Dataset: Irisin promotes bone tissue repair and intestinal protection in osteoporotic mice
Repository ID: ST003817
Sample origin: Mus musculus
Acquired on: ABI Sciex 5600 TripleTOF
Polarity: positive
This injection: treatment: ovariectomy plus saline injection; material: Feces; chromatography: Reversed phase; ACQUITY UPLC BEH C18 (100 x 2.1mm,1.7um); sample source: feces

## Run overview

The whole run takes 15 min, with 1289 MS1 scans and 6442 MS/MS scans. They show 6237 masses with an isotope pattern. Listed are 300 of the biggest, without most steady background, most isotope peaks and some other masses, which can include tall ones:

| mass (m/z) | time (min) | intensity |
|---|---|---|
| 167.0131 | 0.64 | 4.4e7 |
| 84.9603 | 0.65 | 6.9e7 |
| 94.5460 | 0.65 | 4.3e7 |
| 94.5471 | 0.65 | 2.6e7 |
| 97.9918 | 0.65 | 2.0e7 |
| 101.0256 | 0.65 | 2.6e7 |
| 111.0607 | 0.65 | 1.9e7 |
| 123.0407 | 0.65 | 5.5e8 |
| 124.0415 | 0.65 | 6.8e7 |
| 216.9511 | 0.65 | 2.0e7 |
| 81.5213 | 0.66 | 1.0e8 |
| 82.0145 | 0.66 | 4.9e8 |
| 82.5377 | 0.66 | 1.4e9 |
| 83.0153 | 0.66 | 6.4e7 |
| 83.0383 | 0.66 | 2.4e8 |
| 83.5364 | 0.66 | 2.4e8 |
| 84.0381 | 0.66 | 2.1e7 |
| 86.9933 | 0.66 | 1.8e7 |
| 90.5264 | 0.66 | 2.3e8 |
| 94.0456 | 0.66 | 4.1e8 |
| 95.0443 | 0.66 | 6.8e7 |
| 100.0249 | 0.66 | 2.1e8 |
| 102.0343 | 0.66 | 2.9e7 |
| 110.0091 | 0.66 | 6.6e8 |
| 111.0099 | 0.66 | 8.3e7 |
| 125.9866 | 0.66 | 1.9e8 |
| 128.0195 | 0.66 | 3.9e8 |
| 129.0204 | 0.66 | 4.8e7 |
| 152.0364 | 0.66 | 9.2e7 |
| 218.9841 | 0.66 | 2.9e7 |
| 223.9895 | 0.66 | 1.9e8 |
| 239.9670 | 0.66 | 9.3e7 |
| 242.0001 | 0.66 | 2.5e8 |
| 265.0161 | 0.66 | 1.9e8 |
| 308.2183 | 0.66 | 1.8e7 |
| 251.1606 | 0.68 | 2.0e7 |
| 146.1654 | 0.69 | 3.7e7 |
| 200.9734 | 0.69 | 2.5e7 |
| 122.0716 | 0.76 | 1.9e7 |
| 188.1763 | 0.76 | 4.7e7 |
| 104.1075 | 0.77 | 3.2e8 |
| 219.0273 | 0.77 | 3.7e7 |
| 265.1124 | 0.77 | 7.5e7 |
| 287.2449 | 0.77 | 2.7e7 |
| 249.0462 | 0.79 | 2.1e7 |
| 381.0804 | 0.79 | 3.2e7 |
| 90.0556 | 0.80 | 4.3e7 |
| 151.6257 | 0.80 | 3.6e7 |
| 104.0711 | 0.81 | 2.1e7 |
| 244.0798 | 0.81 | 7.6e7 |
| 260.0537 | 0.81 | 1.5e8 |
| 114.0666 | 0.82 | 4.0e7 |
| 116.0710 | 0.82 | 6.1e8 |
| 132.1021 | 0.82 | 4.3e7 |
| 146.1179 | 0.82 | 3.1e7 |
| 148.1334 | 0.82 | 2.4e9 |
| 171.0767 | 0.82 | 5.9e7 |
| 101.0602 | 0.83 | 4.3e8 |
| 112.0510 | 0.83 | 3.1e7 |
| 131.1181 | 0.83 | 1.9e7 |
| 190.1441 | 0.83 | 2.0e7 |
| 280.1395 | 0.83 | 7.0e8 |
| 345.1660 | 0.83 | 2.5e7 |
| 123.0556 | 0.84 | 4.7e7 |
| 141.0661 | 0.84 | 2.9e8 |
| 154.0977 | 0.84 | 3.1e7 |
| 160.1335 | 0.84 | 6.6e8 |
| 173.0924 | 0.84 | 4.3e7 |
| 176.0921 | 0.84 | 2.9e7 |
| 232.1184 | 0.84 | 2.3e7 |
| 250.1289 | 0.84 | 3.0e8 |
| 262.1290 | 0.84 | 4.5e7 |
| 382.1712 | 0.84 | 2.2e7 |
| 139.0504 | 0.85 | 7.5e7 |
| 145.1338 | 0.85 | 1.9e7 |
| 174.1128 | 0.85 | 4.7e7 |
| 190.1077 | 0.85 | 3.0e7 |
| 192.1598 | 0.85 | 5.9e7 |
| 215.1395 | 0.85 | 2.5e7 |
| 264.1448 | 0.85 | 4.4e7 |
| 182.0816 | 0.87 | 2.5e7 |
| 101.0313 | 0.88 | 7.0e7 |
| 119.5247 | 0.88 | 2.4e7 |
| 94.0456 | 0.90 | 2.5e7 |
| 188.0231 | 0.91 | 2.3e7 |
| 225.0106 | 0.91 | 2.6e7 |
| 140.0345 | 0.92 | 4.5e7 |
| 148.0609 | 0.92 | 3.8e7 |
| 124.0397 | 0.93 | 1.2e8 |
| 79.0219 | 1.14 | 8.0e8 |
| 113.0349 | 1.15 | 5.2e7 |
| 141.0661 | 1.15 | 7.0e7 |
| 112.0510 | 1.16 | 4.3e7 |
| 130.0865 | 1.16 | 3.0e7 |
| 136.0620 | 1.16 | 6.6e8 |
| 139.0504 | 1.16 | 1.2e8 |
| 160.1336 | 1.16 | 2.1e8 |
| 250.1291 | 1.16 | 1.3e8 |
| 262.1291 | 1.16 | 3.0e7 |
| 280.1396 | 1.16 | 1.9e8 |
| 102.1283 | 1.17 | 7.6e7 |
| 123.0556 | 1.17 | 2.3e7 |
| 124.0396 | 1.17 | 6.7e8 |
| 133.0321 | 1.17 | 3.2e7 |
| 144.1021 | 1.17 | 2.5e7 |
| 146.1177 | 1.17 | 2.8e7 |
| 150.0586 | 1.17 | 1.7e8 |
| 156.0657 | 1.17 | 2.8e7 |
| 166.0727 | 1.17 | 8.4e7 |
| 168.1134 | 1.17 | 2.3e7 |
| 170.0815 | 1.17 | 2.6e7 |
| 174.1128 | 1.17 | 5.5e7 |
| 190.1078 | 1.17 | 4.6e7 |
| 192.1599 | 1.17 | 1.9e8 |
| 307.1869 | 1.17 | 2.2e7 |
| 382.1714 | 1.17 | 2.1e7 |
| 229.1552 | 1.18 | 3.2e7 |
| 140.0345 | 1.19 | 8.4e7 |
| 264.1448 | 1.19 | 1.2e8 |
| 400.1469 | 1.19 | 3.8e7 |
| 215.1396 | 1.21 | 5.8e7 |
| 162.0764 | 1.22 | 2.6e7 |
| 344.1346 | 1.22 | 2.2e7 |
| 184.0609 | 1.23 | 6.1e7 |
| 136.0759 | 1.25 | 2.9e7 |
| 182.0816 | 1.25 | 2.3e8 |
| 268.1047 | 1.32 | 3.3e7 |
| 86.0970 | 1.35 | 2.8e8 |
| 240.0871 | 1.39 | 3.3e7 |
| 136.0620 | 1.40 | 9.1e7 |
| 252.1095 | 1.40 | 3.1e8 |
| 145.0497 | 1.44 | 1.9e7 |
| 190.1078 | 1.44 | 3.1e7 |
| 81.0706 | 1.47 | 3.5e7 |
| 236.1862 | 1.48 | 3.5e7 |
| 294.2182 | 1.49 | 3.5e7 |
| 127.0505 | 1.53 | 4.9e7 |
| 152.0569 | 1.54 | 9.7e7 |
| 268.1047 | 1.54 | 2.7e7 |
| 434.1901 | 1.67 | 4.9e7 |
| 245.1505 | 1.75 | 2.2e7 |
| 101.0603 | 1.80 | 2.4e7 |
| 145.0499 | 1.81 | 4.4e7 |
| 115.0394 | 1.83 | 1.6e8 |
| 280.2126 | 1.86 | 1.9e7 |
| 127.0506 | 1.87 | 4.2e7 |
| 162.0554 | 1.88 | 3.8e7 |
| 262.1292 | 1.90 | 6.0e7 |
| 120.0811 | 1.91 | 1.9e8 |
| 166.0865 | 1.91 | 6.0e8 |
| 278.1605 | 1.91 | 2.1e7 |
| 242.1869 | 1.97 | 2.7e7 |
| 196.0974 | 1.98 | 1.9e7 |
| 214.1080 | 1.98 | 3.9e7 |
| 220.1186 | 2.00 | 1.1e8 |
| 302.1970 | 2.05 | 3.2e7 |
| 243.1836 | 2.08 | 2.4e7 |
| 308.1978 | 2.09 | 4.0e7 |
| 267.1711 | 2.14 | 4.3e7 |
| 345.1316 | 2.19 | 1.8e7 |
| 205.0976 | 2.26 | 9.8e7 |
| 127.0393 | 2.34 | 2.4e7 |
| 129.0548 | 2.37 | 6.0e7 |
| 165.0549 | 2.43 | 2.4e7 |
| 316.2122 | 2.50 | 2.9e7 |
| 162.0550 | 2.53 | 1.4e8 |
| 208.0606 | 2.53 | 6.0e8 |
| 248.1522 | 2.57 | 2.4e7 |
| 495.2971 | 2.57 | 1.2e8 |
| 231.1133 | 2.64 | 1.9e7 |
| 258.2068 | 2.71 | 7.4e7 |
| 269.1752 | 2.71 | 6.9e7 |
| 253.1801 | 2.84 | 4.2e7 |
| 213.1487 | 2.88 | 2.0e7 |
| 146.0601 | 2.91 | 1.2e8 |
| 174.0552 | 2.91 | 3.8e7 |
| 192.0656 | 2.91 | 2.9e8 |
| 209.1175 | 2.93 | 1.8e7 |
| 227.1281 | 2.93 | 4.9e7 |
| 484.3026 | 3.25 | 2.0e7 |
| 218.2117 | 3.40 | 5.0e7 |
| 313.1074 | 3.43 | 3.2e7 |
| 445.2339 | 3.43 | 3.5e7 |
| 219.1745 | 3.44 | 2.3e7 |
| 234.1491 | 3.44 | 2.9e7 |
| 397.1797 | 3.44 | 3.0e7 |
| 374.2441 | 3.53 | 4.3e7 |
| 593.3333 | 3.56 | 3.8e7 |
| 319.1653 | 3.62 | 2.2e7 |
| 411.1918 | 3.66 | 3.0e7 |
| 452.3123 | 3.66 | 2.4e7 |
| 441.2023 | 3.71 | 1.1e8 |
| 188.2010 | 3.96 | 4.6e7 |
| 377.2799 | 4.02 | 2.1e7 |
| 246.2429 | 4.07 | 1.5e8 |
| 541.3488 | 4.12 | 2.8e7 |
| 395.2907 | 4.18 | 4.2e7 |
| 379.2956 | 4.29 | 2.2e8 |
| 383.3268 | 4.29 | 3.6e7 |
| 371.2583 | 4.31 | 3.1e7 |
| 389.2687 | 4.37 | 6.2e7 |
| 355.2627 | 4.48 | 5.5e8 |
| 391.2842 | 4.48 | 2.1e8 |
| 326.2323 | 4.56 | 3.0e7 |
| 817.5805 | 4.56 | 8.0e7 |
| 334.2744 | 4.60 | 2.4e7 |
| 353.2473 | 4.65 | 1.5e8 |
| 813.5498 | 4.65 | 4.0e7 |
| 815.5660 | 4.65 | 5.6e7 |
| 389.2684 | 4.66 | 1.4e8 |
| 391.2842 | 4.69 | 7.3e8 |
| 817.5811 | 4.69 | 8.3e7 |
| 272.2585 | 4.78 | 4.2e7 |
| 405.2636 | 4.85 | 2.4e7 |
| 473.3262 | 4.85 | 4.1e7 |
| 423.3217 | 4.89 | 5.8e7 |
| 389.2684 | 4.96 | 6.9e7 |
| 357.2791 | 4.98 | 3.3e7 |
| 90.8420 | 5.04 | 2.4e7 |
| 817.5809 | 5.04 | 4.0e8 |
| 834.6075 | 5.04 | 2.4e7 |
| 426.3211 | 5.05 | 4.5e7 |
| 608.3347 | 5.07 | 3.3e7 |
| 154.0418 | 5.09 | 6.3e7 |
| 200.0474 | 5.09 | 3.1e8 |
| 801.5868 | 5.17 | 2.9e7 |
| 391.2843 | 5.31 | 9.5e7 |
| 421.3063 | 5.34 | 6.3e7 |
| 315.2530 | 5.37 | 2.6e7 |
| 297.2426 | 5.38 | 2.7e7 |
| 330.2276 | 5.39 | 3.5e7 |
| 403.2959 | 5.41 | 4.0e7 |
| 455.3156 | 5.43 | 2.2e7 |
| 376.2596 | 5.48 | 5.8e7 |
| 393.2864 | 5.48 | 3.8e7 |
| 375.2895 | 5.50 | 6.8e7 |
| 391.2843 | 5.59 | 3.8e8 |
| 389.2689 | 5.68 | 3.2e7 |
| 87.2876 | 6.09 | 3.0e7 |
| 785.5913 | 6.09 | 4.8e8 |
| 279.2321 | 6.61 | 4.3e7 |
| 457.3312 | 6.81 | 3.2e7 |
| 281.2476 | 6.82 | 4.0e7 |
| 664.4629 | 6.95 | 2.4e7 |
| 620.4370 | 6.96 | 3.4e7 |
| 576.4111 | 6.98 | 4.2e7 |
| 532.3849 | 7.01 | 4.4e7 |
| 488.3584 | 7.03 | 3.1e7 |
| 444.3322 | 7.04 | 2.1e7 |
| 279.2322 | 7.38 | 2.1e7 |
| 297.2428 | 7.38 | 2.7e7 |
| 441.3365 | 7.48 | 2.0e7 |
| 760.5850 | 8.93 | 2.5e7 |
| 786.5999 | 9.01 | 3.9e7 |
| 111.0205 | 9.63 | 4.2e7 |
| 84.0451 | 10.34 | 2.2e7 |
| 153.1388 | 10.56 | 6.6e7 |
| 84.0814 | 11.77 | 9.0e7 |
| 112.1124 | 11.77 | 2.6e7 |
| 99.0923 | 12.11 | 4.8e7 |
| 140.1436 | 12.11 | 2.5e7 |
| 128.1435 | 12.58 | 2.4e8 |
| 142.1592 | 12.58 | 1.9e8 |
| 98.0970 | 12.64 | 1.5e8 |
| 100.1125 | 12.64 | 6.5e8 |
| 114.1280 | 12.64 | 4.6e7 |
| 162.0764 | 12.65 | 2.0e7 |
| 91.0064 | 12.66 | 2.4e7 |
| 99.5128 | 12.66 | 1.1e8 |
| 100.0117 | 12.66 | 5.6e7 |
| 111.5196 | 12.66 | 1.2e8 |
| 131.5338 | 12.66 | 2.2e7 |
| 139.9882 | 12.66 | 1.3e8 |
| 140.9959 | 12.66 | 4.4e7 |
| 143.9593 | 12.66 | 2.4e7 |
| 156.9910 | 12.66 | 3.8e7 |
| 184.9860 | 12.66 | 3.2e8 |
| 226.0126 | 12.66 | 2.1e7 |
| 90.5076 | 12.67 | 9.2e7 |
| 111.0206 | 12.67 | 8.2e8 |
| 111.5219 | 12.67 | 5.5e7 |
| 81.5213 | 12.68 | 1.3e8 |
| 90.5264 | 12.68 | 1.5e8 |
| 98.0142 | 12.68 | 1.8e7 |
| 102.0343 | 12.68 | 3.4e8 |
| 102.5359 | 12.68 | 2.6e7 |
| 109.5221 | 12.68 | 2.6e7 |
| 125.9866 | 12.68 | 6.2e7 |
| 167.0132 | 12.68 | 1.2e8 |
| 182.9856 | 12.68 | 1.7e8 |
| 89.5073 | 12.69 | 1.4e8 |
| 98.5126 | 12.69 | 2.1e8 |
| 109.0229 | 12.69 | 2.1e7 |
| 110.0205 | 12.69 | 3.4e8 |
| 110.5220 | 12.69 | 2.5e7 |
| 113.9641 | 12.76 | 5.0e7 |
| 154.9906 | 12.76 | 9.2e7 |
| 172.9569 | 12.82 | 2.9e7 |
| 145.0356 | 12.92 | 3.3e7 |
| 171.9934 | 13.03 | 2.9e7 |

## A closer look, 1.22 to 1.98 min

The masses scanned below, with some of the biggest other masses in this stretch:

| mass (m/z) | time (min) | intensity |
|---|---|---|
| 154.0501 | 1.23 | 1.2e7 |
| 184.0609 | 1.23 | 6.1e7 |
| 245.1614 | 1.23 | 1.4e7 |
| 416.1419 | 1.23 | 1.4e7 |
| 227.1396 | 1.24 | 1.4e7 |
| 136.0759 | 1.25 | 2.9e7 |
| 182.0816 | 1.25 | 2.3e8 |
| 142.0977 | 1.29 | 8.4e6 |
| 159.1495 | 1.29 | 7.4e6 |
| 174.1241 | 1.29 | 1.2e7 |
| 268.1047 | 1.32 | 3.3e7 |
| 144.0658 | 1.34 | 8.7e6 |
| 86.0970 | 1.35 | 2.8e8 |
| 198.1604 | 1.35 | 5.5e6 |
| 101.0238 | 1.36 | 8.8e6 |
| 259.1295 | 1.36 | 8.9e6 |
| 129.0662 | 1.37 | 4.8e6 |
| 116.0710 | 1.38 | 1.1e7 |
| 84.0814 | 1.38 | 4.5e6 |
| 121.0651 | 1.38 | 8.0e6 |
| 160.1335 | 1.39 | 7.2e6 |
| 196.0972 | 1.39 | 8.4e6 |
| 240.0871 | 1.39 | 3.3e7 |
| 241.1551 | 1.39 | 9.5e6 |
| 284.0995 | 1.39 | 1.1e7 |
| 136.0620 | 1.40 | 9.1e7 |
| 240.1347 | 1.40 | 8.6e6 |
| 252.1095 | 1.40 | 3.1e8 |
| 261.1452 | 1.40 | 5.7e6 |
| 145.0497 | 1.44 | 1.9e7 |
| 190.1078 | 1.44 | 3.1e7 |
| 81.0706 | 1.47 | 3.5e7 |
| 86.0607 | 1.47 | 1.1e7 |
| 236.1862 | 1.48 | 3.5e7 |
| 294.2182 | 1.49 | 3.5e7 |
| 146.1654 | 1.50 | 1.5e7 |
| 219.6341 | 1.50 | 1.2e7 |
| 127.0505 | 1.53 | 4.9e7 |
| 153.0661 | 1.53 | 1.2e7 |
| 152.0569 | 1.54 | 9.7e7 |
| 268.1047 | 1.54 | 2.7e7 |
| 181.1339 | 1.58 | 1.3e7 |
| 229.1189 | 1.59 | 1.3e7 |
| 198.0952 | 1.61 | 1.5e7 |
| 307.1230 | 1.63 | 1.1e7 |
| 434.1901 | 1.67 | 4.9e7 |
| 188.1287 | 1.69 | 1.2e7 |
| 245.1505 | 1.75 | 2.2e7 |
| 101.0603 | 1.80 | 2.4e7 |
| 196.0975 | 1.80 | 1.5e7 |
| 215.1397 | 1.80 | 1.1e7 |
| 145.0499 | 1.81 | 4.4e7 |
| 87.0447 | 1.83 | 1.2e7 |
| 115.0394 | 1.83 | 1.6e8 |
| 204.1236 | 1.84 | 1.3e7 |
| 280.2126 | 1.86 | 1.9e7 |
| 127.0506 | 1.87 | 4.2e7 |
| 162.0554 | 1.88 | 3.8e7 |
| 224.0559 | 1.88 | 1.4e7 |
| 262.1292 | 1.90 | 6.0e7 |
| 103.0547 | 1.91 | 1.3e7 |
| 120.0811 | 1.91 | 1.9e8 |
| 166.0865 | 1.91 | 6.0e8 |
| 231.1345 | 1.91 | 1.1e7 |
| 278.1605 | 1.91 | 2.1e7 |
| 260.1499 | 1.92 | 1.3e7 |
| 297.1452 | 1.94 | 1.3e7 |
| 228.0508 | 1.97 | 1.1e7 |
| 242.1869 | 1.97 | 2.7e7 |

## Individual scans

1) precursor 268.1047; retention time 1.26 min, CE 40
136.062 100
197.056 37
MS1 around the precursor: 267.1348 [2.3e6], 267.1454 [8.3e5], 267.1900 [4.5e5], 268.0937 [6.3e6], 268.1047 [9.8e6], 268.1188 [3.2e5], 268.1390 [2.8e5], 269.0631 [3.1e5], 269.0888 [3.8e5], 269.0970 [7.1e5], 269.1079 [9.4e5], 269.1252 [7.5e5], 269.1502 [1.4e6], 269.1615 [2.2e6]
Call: Likely Adenosine, Nc1ncnc2c1ncn2C1OC(CO)C(O)C1O (C10H13N5O4, [M+H]+).
Candidates for C10H13N5O4 [M+H]+, with the chance of each: Adenosine, Nc1ncnc2c1ncn2C1OC(CO)C(O)C1O, p=0.71; not listed, p=0.29
Peak assignments: m/z 136.062 C5H6N5+ protonated adenine; m/z 197.056 C8H9N2O4+ loss of C2H5N3

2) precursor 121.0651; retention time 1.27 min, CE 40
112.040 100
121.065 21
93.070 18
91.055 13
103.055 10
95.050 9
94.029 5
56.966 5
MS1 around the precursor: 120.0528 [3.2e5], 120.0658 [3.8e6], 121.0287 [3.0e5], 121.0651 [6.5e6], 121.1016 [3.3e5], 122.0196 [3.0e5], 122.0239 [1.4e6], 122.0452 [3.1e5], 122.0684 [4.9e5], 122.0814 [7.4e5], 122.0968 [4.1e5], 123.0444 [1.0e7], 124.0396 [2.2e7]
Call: Composition C8H9O+; not identified further. Some main peaks are unassigned, so the spectrum may be mixed.

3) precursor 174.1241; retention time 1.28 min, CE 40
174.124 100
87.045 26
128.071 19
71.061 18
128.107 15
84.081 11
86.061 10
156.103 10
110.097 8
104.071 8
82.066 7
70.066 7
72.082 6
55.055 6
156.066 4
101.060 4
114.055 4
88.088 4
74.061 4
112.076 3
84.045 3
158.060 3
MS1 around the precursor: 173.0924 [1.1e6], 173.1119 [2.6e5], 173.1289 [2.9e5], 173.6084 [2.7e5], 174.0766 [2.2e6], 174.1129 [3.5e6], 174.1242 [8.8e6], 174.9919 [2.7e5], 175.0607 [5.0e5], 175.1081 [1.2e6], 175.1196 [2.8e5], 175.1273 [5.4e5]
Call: Ion formula probably C7H16N3O2+.
Peak assignments: m/z 55.055 C4H7+; m/z 70.066 C4H8N+; m/z 71.061 C3H7N2+; m/z 72.082 C4H10N+; m/z 74.061 C3H8NO+; m/z 82.066 C5H8N+ loss of C2H8N2O2; m/z 84.045 C4H6NO+ loss of C3H10N2O; m/z 84.081 C5H10N+ loss of C2H6N2O2; m/z 86.061 C4H8NO+ loss of C3H8N2O; m/z 87.045 C4H7O2+ loss of C3H9N3; m/z 88.088 C3H10N3+ loss of C4H6O2; m/z 101.060 C5H9O2+ loss of C2H7N3; m/z 104.071 C4H10NO2+ loss of C3H6N2; m/z 112.076 C6H10NO+ loss of CH6N2O; m/z 114.055 C5H8NO2+ loss of C2H8N2; m/z 128.071 C6H10NO2+ loss of CH6N2; m/z 174.124 C7H16N3O2+ (precursor)

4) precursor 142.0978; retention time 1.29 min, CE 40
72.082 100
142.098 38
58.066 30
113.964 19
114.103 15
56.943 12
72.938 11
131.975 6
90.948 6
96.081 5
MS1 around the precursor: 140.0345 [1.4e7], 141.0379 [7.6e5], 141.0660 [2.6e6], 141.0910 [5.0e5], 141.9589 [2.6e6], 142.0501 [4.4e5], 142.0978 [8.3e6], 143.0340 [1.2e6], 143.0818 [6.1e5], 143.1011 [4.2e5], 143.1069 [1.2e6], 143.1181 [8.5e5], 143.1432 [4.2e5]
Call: Composition C6H12N3O+; not identified further.
Candidates for C6H11N3O [M+H]+, with the chance of each: 2-imino-1,5,5-trimethylimidazolidin-4-one, CN1C(=N)NC(=O)C1(C)C, p=0.31; not listed, p=0.69
Peak assignments: m/z 58.066 C3H8N+ loss of C3H4N2O; m/z 72.082 C4H10N+ loss of C2H2N2O; m/z 114.103 C5H12N3+ loss of CO; m/z 142.098 C6H12N3O+ (precursor)

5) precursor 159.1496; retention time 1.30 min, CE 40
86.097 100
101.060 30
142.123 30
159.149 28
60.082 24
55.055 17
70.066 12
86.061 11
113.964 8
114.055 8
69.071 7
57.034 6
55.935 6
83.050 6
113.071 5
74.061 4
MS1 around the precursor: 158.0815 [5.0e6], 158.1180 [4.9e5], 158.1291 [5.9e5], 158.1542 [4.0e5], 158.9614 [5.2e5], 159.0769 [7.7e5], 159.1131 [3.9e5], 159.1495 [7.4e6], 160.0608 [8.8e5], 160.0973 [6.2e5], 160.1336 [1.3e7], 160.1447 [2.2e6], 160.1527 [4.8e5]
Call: Formula C8H18N2O, ion [M+H]+. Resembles C3:0 Cadaverine (CCC(=O)NCCCCCN) but not peak for peak; possibly an isomer.
Peak assignments: m/z 55.055 C4H7+; m/z 57.034 C3H5O+; m/z 60.082 C3H10N+ loss of C5H9NO; m/z 69.071 C5H9+ loss of C3H10N2O; m/z 70.066 C4H8N+ loss of C4H11NO; m/z 74.061 C3H8NO+ loss of C5H11N; m/z 83.050 C5H7O+; m/z 86.061 C4H8NO+ loss of C4H11N; m/z 86.097 C5H12N+ loss of C3H7NO; m/z 142.123 C8H16NO+ loss of NH3; m/z 159.149 C8H19N2O+ (precursor)

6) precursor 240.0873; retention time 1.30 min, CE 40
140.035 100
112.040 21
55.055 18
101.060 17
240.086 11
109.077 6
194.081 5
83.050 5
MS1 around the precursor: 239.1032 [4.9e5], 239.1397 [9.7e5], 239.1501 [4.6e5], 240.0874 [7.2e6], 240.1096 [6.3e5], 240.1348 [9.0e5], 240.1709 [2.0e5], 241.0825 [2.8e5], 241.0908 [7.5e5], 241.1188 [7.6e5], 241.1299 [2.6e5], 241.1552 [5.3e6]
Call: C11H14NO5+; most likely C11H13NO5 as [M+H]+. No structure assigned.
Peak assignments: m/z 55.055 C4H7+; m/z 83.050 C5H7O+; m/z 101.060 C5H9O2+; m/z 112.040 C5H6NO2+; m/z 140.035 C6H6NO3+; m/z 194.081 C10H12NO3+ loss of CH2O2; m/z 240.086 C11H14NO5+ (precursor)

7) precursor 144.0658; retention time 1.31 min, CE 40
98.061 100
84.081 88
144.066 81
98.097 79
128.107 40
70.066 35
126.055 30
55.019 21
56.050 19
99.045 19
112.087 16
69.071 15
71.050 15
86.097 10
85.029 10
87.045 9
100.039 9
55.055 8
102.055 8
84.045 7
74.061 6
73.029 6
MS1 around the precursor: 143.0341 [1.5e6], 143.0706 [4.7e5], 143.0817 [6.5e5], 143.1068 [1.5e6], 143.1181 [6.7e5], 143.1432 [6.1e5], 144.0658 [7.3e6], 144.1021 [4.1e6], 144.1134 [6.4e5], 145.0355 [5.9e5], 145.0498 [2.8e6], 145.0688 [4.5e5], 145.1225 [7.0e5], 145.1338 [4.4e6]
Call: Composition C6H10NO3+; not identified further. This ion alone may not settle the call.
Peak assignments: m/z 55.019 C3H3O+ loss of C3H7NO2; m/z 55.055 C4H7+ loss of C2H3NO3; m/z 69.071 C5H9+ loss of CHNO3; m/z 71.050 C4H7O+ loss of C2H3NO2; m/z 73.029 C3H5O2+ loss of C3H5NO; m/z 85.029 C4H5O2+ loss of C2H5NO; m/z 87.045 C4H7O2+ loss of C2H3NO; m/z 99.045 C5H7O2+ loss of CH3NO; m/z 144.066 C6H10NO3+ (precursor)

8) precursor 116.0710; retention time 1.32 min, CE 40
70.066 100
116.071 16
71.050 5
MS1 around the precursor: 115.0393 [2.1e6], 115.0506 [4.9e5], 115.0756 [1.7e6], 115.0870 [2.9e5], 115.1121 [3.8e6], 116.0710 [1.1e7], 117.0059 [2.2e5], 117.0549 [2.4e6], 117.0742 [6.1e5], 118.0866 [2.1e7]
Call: Composition C5H10NO2+; not identified further. Class: Carboxylic acids and derivatives. May be an in-source fragment.
Peak assignments: m/z 70.066 C4H8N+ loss of CH2O2; m/z 71.050 C4H7O+ loss of CH3NO; m/z 116.071 C5H10NO2+ (precursor)

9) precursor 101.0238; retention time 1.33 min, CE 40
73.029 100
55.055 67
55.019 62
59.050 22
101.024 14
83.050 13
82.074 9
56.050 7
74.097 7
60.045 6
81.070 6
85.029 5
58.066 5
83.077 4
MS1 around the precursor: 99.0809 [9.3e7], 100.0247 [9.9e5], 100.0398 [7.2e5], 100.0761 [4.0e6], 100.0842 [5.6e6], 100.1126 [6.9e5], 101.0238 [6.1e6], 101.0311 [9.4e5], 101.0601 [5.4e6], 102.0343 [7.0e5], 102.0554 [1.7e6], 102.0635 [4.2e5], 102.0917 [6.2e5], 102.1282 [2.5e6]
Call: Composition C4H5O3+; not identified further.
Peak assignments: m/z 55.019 C3H3O+ loss of CH2O2; m/z 73.029 C3H5O2+ loss of CO; m/z 101.024 C4H5O3+ (precursor)

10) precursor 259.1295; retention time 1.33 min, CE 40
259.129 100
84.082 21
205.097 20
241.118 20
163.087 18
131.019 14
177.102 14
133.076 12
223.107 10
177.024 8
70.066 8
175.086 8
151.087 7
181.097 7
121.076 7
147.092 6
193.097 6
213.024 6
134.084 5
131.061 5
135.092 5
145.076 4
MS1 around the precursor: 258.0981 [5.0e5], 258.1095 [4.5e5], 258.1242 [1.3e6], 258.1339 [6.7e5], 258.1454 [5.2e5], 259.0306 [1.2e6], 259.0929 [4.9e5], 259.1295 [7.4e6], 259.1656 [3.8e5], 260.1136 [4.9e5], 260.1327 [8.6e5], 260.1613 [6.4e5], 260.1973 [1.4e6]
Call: C11H19N2O5+; most likely C11H18N2O5 as [M+H]+. No structure assigned. Class: Diazines.
Candidates for C11H18N2O5 [M+H]+, with the chance of each: 4-[5-(2,3-dihydroxypropyl)pyrazin-2-yl]butane-1,2,3-triol, OCC(O)Cc1cnc(CC(O)C(O)CO)cn1, p=0.11; 4-[6-(2,3-dihydroxypropyl)pyrazin-2-yl]butane-1,2,3-triol, OCC(O)Cc1cncc(CC(O)C(O)CO)n1, p=0.06; not listed, p=0.83
Peak assignments: m/z 70.066 C4H8N+; m/z 84.082 C5H10N+; m/z 121.076 C7H9N2+; m/z 131.061 C8H7N2+; m/z 133.076 C8H9N2+; m/z 134.084 C8H10N2+•; m/z 135.092 C8H11N2+; m/z 145.076 C9H9N2+; m/z 147.092 C9H11N2+; m/z 151.087 C8H11N2O+; m/z 163.087 C9H11N2O+; m/z 175.086 C10H11N2O+; m/z 177.102 C10H13N2O+; m/z 181.097 C9H13N2O2+ loss of C2H6O3; m/z 193.097 C10H13N2O2+; m/z 205.097 C11H13N2O2+ loss of 3 H2O; m/z 241.118 C11H17N2O4+ loss of H2O; m/z 259.129 C11H19N2O5+ (precursor)

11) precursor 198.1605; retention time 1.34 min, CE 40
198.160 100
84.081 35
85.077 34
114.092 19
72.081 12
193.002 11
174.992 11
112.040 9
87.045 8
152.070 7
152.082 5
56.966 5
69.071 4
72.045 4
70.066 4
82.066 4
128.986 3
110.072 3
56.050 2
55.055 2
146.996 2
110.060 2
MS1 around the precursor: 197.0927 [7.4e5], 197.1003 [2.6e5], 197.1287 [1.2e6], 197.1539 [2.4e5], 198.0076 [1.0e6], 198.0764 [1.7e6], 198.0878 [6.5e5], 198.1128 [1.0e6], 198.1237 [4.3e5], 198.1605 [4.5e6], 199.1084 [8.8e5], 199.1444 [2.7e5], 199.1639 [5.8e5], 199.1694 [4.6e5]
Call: Ion formula probably C10H20N3O+. This spectrum alone may not be enough to confirm it. The spectrum may be mixed.
Peak assignments: m/z 55.055 C4H7+; m/z 56.050 C3H6N+; m/z 69.071 C5H9+; m/z 70.066 C4H8N+; m/z 72.045 C3H6NO+; m/z 72.081 C4H10N+; m/z 82.066 C5H8N+; m/z 84.081 C5H10N+; m/z 85.077 C4H9N2+; m/z 110.060 C6H8NO+ loss of C4H12N2; m/z 110.072 C5H8N3+ loss of C5H12O; m/z 114.092 C6H12NO+ loss of C4H8N2; m/z 198.160 C10H20N3O+ (precursor)

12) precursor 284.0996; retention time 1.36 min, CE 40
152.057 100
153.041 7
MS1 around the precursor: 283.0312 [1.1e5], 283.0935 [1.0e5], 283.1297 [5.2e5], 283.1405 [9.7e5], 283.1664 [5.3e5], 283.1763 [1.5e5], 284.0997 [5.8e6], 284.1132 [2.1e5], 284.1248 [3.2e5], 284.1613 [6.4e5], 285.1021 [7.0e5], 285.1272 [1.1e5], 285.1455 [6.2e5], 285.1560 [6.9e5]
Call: C10H14N5O5+; most likely C10H13N5O5 as [M+H]+. No structure assigned.
Candidates for C10H13N5O5 [M+H]+, with the chance of each: Guanosine, Nc1nc2c(ncn2C2OC(CO)C(O)C2O)c(=O)[nH]1, p=0.43; not listed, p=0.57
Peak assignments: m/z 152.057 C5H6N5O+; m/z 153.041 C5H5N4O2+

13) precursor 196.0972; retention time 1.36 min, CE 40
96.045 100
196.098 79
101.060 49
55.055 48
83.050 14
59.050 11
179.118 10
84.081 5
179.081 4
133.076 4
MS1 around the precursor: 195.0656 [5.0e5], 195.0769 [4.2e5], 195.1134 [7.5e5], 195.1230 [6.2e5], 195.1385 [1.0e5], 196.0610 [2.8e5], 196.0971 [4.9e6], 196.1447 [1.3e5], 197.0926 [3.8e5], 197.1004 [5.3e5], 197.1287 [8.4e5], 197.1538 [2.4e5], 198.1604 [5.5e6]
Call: Composition C10H14NO3+; not identified further.
Peak assignments: m/z 55.055 C4H7+; m/z 59.050 C3H7O+; m/z 83.050 C5H7O+; m/z 84.081 C5H10N+; m/z 96.045 C5H6NO+; m/z 101.060 C5H9O2+ loss of C5H5NO; m/z 196.098 C10H14NO3+ (precursor)

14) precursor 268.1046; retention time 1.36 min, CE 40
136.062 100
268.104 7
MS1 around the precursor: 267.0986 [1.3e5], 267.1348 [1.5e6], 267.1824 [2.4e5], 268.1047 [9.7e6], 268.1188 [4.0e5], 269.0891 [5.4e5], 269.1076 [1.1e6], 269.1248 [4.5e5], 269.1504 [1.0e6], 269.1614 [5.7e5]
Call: C10H14N5O4+; most likely C10H13N5O4 as [M+H]+. No structure assigned.
Candidates for C10H13N5O4 [M+H]+, with the chance of each: Adenosine, Nc1ncnc2c1ncn2C1OC(CO)C(O)C1O, p=0.32; 2-(6-aminopurin-9-yl)-5-methoxyoxolane-3,4-diol, COC1OC(n2cnc3c(N)ncnc32)C(O)C1O, p=0.05; 2-(hydroxymethyl)-5-(2-imino-1H-purin-9-yl)oxolane-3,4-diol, N=c1nc2c(c[nH]1)ncn2C1OC(CO)C(O)C1O, p=0.03; not listed, p=0.60
Peak assignments: m/z 136.062 C5H6N5+; m/z 268.104 C10H14N5O4+ (precursor)

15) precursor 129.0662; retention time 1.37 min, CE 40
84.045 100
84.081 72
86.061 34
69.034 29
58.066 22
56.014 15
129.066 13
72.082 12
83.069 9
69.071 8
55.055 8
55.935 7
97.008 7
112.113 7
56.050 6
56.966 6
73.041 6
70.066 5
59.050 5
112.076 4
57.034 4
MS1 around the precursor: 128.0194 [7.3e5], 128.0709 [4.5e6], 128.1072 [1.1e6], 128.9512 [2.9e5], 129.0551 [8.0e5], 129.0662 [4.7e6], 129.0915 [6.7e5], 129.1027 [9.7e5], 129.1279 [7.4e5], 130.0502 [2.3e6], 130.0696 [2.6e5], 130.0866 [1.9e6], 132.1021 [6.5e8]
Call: [M+H]+ of C5H8N2O2; a weak lead is 5,6-dihydro thymine, CC1CNC(=O)NC1=O or something close to it.
Candidates, with the chance of each: 5,6-dihydro thymine, CC1CNC(=O)NC1=O as [M+H]+, p=0.27; beta-Ureidoisobutyric acid, CC(CNC(N)=O)C(=O)O as [M+H-H2O]+, p=0.19; not listed, p=0.54
Peak assignments: m/z 55.055 C4H7+ loss of CH2N2O2; m/z 56.014 C2H2NO+ loss of C3H7NO; m/z 56.050 C3H6N+ loss of C2H3NO2; m/z 57.034 C3H5O+ loss of C2H4N2O; m/z 58.066 C3H8N+ loss of C2HNO2; m/z 59.050 C3H7O+ loss of C2H2N2O; m/z 69.034 C4H5O+ loss of CH4N2O; m/z 70.066 C4H8N+ loss of CHNO2; m/z 73.041 C2H5N2O+ loss of C3H4O; m/z 84.045 C4H6NO+ loss of CH3NO; m/z 86.061 C4H8NO+ loss of HNCO; m/z 129.066 C5H9N2O2+ (precursor)

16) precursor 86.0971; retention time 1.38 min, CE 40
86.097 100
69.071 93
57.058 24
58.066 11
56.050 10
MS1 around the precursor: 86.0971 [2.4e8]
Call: C5H12N+; most likely C5H11N as [M+H]+. No structure assigned.
Peak assignments: m/z 56.050 C3H6N+ loss of C2H6; m/z 58.066 C3H8N+ loss of C2H4; m/z 69.071 C5H9+ loss of NH3; m/z 86.097 C5H12N+ (precursor)

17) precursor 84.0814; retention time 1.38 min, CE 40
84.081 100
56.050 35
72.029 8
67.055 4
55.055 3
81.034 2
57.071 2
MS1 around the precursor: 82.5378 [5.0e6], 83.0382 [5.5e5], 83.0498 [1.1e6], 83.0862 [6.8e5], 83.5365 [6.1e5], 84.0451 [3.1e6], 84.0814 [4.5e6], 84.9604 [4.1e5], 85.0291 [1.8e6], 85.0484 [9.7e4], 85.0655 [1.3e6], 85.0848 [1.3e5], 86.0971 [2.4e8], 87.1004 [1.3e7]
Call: C5H10N+; most likely C5H9N as [M+H]+. No structure assigned.
Peak assignments: m/z 55.055 C4H7+ loss of CH3N; m/z 56.050 C3H6N+ loss of C2H4; m/z 57.071 C4H9+ loss of HCN; m/z 67.055 C5H7+ loss of NH3; m/z 84.081 C5H10N+ (precursor)

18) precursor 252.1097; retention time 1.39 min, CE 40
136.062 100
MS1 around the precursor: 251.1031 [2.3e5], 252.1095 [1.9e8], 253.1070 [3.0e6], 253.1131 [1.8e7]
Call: Tentatively Deoxyadenosine, Nc1ncnc2c1ncn2C1CC(O)C(CO)O1 (C10H13N5O3, [M+H]+).
Candidates for C10H13N5O3 [M+H]+, with the chance of each: Deoxyadenosine, Nc1ncnc2c1ncn2C1CC(O)C(CO)O1, p=0.56; 5'-deoxyadenosine, CC1OC(n2cnc3c(N)ncnc32)C(O)C1O, p=0.05; not listed, p=0.39
Peak assignments: m/z 136.062 C5H6N5+

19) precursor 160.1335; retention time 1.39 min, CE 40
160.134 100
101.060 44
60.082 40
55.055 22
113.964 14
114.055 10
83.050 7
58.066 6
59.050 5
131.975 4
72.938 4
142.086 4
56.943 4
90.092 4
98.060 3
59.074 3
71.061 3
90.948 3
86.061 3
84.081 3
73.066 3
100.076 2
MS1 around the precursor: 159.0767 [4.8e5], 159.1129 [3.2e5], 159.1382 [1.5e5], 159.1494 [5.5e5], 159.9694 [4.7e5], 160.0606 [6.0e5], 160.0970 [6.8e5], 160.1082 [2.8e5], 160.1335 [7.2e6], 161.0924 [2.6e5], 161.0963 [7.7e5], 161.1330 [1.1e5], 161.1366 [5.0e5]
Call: Composition C8H18NO2+; not identified further.
Peak assignments: m/z 55.055 C4H7+; m/z 58.066 C3H8N+; m/z 59.050 C3H7O+; m/z 60.082 C3H10N+; m/z 73.066 C4H9O+ loss of C4H9NO; m/z 83.050 C5H7O+; m/z 84.081 C5H10N+ loss of C3H8O2; m/z 86.061 C4H8NO+ loss of C4H10O; m/z 90.092 C4H12NO+ loss of C4H6O; m/z 98.060 C5H8NO+; m/z 100.076 C5H10NO+ loss of C3H8O; m/z 101.060 C5H9O2+ loss of C3H9N; m/z 160.134 C8H18NO2+ (precursor)

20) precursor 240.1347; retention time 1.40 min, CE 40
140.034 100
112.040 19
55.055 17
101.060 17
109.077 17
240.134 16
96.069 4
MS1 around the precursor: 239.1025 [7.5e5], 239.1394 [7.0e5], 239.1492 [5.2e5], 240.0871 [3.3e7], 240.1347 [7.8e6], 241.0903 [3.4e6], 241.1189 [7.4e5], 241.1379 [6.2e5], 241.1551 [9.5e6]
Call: Ion formula probably C11H18N3O3+. The spectrum may be mixed.
Candidates for C11H17N3O3 [M+H]+, with the chance of each: CCCC(=O)NC(Cc1cncn1C)C(=O)O (in silico), p=0.15; not listed, p=0.85
Peak assignments: m/z 55.055 C4H7+; m/z 101.060 C5H9O2+; m/z 109.077 C6H9N2+; m/z 112.040 C5H6NO2+; m/z 140.034 C6H6NO3+; m/z 240.134 C11H18N3O3+ (precursor)

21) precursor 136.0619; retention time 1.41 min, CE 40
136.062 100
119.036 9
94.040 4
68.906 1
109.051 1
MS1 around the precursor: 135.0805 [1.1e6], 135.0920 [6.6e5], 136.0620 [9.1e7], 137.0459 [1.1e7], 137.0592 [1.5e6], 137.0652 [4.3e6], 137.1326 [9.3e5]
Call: Elutes with scan 18, whose fragments include this mass, so it may be a piece broken off in the ion source. From this scan alone: Composition C5H6N5+; not identified further.
Peak assignments: m/z 94.040 C4H4N3+ loss of CH2N2; m/z 109.051 C4H5N4+ loss of HCN; m/z 119.036 C5H3N4+ loss of NH3; m/z 136.062 C5H6N5+ (precursor)

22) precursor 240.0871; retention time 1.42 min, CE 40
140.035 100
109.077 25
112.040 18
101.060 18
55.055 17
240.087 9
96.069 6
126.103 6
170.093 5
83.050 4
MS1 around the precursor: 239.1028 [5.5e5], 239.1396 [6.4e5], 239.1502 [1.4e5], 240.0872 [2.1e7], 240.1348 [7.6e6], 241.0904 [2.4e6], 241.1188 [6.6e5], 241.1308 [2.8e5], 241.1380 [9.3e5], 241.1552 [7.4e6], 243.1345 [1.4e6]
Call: C11H14NO5+; most likely C11H13NO5 as [M+H]+. No structure assigned. Class: Pyridines and derivatives.
Peak assignments: m/z 55.055 C4H7+; m/z 83.050 C5H7O+; m/z 101.060 C5H9O2+; m/z 112.040 C5H6NO2+; m/z 140.035 C6H6NO3+; m/z 240.087 C11H14NO5+ (precursor)

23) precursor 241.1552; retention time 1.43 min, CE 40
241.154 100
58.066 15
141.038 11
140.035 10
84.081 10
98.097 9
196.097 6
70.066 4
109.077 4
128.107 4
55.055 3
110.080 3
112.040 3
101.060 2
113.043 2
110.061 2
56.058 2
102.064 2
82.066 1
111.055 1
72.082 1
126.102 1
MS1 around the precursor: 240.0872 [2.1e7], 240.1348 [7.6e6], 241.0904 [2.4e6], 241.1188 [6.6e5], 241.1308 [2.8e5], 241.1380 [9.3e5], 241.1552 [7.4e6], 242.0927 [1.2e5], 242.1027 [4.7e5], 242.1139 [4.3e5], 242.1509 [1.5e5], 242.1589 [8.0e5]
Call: Ion formula probably C12H21N2O3+.
Peak assignments: m/z 55.055 C4H7+; m/z 58.066 C3H8N+; m/z 70.066 C4H8N+; m/z 72.082 C4H10N+; m/z 82.066 C5H8N+; m/z 84.081 C5H10N+; m/z 98.097 C6H12N+; m/z 101.060 C5H9O2+; m/z 109.077 C6H9N2+; m/z 110.061 C6H8NO+; m/z 111.055 C5H7N2O+; m/z 112.040 C5H6NO2+; m/z 128.107 C7H14NO+; m/z 140.035 C6H6NO3+; m/z 196.097 C10H14NO3+ loss of C2H7N; m/z 241.154 C12H21N2O3+ (precursor)

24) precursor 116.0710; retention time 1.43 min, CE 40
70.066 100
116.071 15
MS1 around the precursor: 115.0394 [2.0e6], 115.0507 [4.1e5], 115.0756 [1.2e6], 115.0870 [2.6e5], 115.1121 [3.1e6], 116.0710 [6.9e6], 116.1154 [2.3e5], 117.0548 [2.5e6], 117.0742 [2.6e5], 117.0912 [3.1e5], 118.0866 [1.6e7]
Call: Best structure, with high confidence: Proline, O=C(O)C1CCCN1 (C5H9NO2, [M+H]+).
Candidates for C5H9NO2 [M+H]+, with the chance of each: Proline, O=C(O)C1CCCN1, p=0.91; not listed, p=0.09
Peak assignments: m/z 70.066 C4H8N+ pyrrolinium (proline/pyrrolidine immonium); m/z 116.071 C5H10NO2+ (precursor)

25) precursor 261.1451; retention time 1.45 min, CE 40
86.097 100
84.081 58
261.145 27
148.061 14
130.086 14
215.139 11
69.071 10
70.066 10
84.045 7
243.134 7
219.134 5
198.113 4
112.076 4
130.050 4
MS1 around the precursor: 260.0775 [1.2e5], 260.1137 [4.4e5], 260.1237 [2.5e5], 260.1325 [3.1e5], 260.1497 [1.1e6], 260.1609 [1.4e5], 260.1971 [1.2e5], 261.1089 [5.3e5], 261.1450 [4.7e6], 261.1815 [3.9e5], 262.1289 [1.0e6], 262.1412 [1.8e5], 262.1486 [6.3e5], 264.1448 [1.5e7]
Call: Tentative: Leu-Glu (C11H20N2O5, [M+H]+), CC(C)CC(N)C(=O)NC(CCC(=O)O)C(=O)O, or a close isomer.
Peak assignments: m/z 69.071 C5H9+; m/z 70.066 C4H8N+; m/z 84.045 C4H6NO+; m/z 84.081 C5H10N+; m/z 86.097 C5H12N+; m/z 130.050 C5H8NO3+; m/z 130.086 C6H12NO2+; m/z 148.061 C5H10NO4+; m/z 243.134 C11H19N2O4+ loss of H2O; m/z 261.145 C11H21N2O5+ (precursor)

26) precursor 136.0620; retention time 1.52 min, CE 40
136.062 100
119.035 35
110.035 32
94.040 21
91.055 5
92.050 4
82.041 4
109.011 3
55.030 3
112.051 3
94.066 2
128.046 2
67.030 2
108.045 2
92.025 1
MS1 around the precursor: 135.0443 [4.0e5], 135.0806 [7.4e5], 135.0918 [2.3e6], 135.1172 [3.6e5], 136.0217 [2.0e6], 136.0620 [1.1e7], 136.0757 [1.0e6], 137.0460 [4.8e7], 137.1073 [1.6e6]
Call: Comes out with scan 18, whose fragments include this mass, so it may be a piece formed before the scan. Going by this scan only: Composition C5H6N5+; not identified further. Class: Imidazopyrimidines.
Peak assignments: m/z 55.030 C2H3N2+ loss of C3H3N3; m/z 67.030 C3H3N2+ loss of C2H3N3; m/z 82.041 C3H4N3+ loss of C2H2N2; m/z 92.025 C4H2N3+ loss of CH4N2; m/z 94.040 C4H4N3+ loss of CH2N2; m/z 119.035 C5H3N4+ loss of NH3; m/z 136.062 C5H6N5+ (precursor)

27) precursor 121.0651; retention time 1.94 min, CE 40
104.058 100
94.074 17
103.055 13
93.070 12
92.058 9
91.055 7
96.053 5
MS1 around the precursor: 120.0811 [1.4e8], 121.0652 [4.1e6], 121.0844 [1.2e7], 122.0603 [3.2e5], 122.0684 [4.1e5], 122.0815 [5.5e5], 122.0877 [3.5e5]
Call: Composition C8H9O+; not identified further. The spectrum may be mixed.

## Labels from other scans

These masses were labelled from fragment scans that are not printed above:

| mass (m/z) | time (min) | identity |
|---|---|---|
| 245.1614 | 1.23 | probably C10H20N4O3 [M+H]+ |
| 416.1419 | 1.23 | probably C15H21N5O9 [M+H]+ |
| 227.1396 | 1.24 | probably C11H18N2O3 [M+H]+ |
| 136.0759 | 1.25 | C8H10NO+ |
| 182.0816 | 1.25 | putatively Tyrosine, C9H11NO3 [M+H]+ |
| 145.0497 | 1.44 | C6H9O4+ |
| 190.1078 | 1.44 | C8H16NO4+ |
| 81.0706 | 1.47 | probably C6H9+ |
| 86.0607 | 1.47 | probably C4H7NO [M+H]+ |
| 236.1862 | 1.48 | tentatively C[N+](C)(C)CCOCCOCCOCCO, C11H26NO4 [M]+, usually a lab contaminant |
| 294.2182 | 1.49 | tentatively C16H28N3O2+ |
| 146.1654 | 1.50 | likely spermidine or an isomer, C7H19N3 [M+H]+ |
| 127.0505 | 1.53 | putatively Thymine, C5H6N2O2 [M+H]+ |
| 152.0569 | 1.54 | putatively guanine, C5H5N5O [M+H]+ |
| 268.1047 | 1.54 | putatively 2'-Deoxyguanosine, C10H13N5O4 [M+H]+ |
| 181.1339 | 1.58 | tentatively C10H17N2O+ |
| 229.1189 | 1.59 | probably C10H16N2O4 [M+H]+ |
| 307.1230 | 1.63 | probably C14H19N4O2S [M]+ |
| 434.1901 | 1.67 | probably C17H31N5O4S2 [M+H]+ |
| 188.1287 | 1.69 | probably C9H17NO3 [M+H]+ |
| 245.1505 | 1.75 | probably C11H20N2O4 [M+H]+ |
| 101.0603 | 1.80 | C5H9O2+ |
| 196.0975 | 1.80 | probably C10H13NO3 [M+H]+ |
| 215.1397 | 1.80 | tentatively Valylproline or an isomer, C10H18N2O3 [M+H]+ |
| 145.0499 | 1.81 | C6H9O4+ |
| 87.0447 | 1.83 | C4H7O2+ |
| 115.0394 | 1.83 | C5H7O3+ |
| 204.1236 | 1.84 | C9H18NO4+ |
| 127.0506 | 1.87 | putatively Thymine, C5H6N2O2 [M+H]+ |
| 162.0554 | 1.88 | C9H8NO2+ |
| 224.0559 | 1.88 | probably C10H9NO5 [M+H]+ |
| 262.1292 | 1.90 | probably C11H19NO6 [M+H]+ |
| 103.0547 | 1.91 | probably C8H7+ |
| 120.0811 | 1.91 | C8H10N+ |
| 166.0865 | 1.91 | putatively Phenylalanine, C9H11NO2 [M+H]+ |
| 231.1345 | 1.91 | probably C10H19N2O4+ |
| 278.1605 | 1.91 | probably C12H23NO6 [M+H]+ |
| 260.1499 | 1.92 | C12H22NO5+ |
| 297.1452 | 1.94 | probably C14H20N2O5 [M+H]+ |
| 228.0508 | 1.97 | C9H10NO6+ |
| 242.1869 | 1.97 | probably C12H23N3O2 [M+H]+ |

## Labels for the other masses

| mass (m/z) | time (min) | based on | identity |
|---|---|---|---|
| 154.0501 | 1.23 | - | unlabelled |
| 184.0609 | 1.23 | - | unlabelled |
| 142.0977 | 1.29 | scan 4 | C6H12N3O+ |
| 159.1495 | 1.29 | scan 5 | tentatively C3:0 Cadaverine or an isomer, C8H18N2O [M+H]+ |
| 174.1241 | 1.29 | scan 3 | tentatively C7H16N3O2+ |
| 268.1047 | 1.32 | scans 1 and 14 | likely Adenosine, C10H13N5O4 [M+H]+ |
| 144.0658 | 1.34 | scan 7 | probably C6H10NO3+ |
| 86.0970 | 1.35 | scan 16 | probably C5H11N [M+H]+ |
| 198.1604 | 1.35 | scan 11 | tentatively C10H20N3O+ (the spectrum may be mixed) |
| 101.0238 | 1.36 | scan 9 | C4H5O3+ |
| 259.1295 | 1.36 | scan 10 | probably C11H18N2O5 [M+H]+ |
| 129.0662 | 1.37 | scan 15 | tentatively 5,6-dihydro thymine or an isomer, C5H8N2O2 [M+H]+ |
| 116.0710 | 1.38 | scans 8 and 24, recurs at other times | Proline, C5H9NO2 [M+H]+ (perhaps background, or a peak's tail) |
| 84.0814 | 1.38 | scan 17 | probably C5H9N [M+H]+ |
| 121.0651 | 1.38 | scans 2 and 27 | probably C8H9O+ (the spectrum may be mixed) |
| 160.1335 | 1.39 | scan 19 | C8H18NO2+ |
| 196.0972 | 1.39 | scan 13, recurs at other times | C10H14NO3+ (perhaps background, or a peak's tail) |
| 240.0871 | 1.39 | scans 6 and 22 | probably C11H13NO5 [M+H]+ |
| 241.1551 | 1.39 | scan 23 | tentatively C12H21N2O3+ |
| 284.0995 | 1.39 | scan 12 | probably C10H13N5O5 [M+H]+ |
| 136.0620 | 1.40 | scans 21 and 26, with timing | C5H6N5+, probably an in-source fragment of the molecule that gives 252.1095 (tentatively Deoxyadenosine) |
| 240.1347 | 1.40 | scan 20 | tentatively C11H18N3O3+ (the spectrum may be mixed) |
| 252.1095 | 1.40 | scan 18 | tentatively Deoxyadenosine, C10H13N5O3 [M+H]+ |
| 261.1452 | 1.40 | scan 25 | tentatively Leu-Glu or an isomer, C11H20N2O5 [M+H]+ |
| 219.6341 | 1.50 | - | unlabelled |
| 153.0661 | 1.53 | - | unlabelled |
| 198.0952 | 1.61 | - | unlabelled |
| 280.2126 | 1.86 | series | probably a PEG-type polymer or detergent, in a series 44.026 Da apart in neutral mass |

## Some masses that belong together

- At 1.40 min, 2 masses probably come from one molecule, tentatively Deoxyadenosine (C10H13N5O3): 252.1095 [M+H]+ and 136.0620 fragment.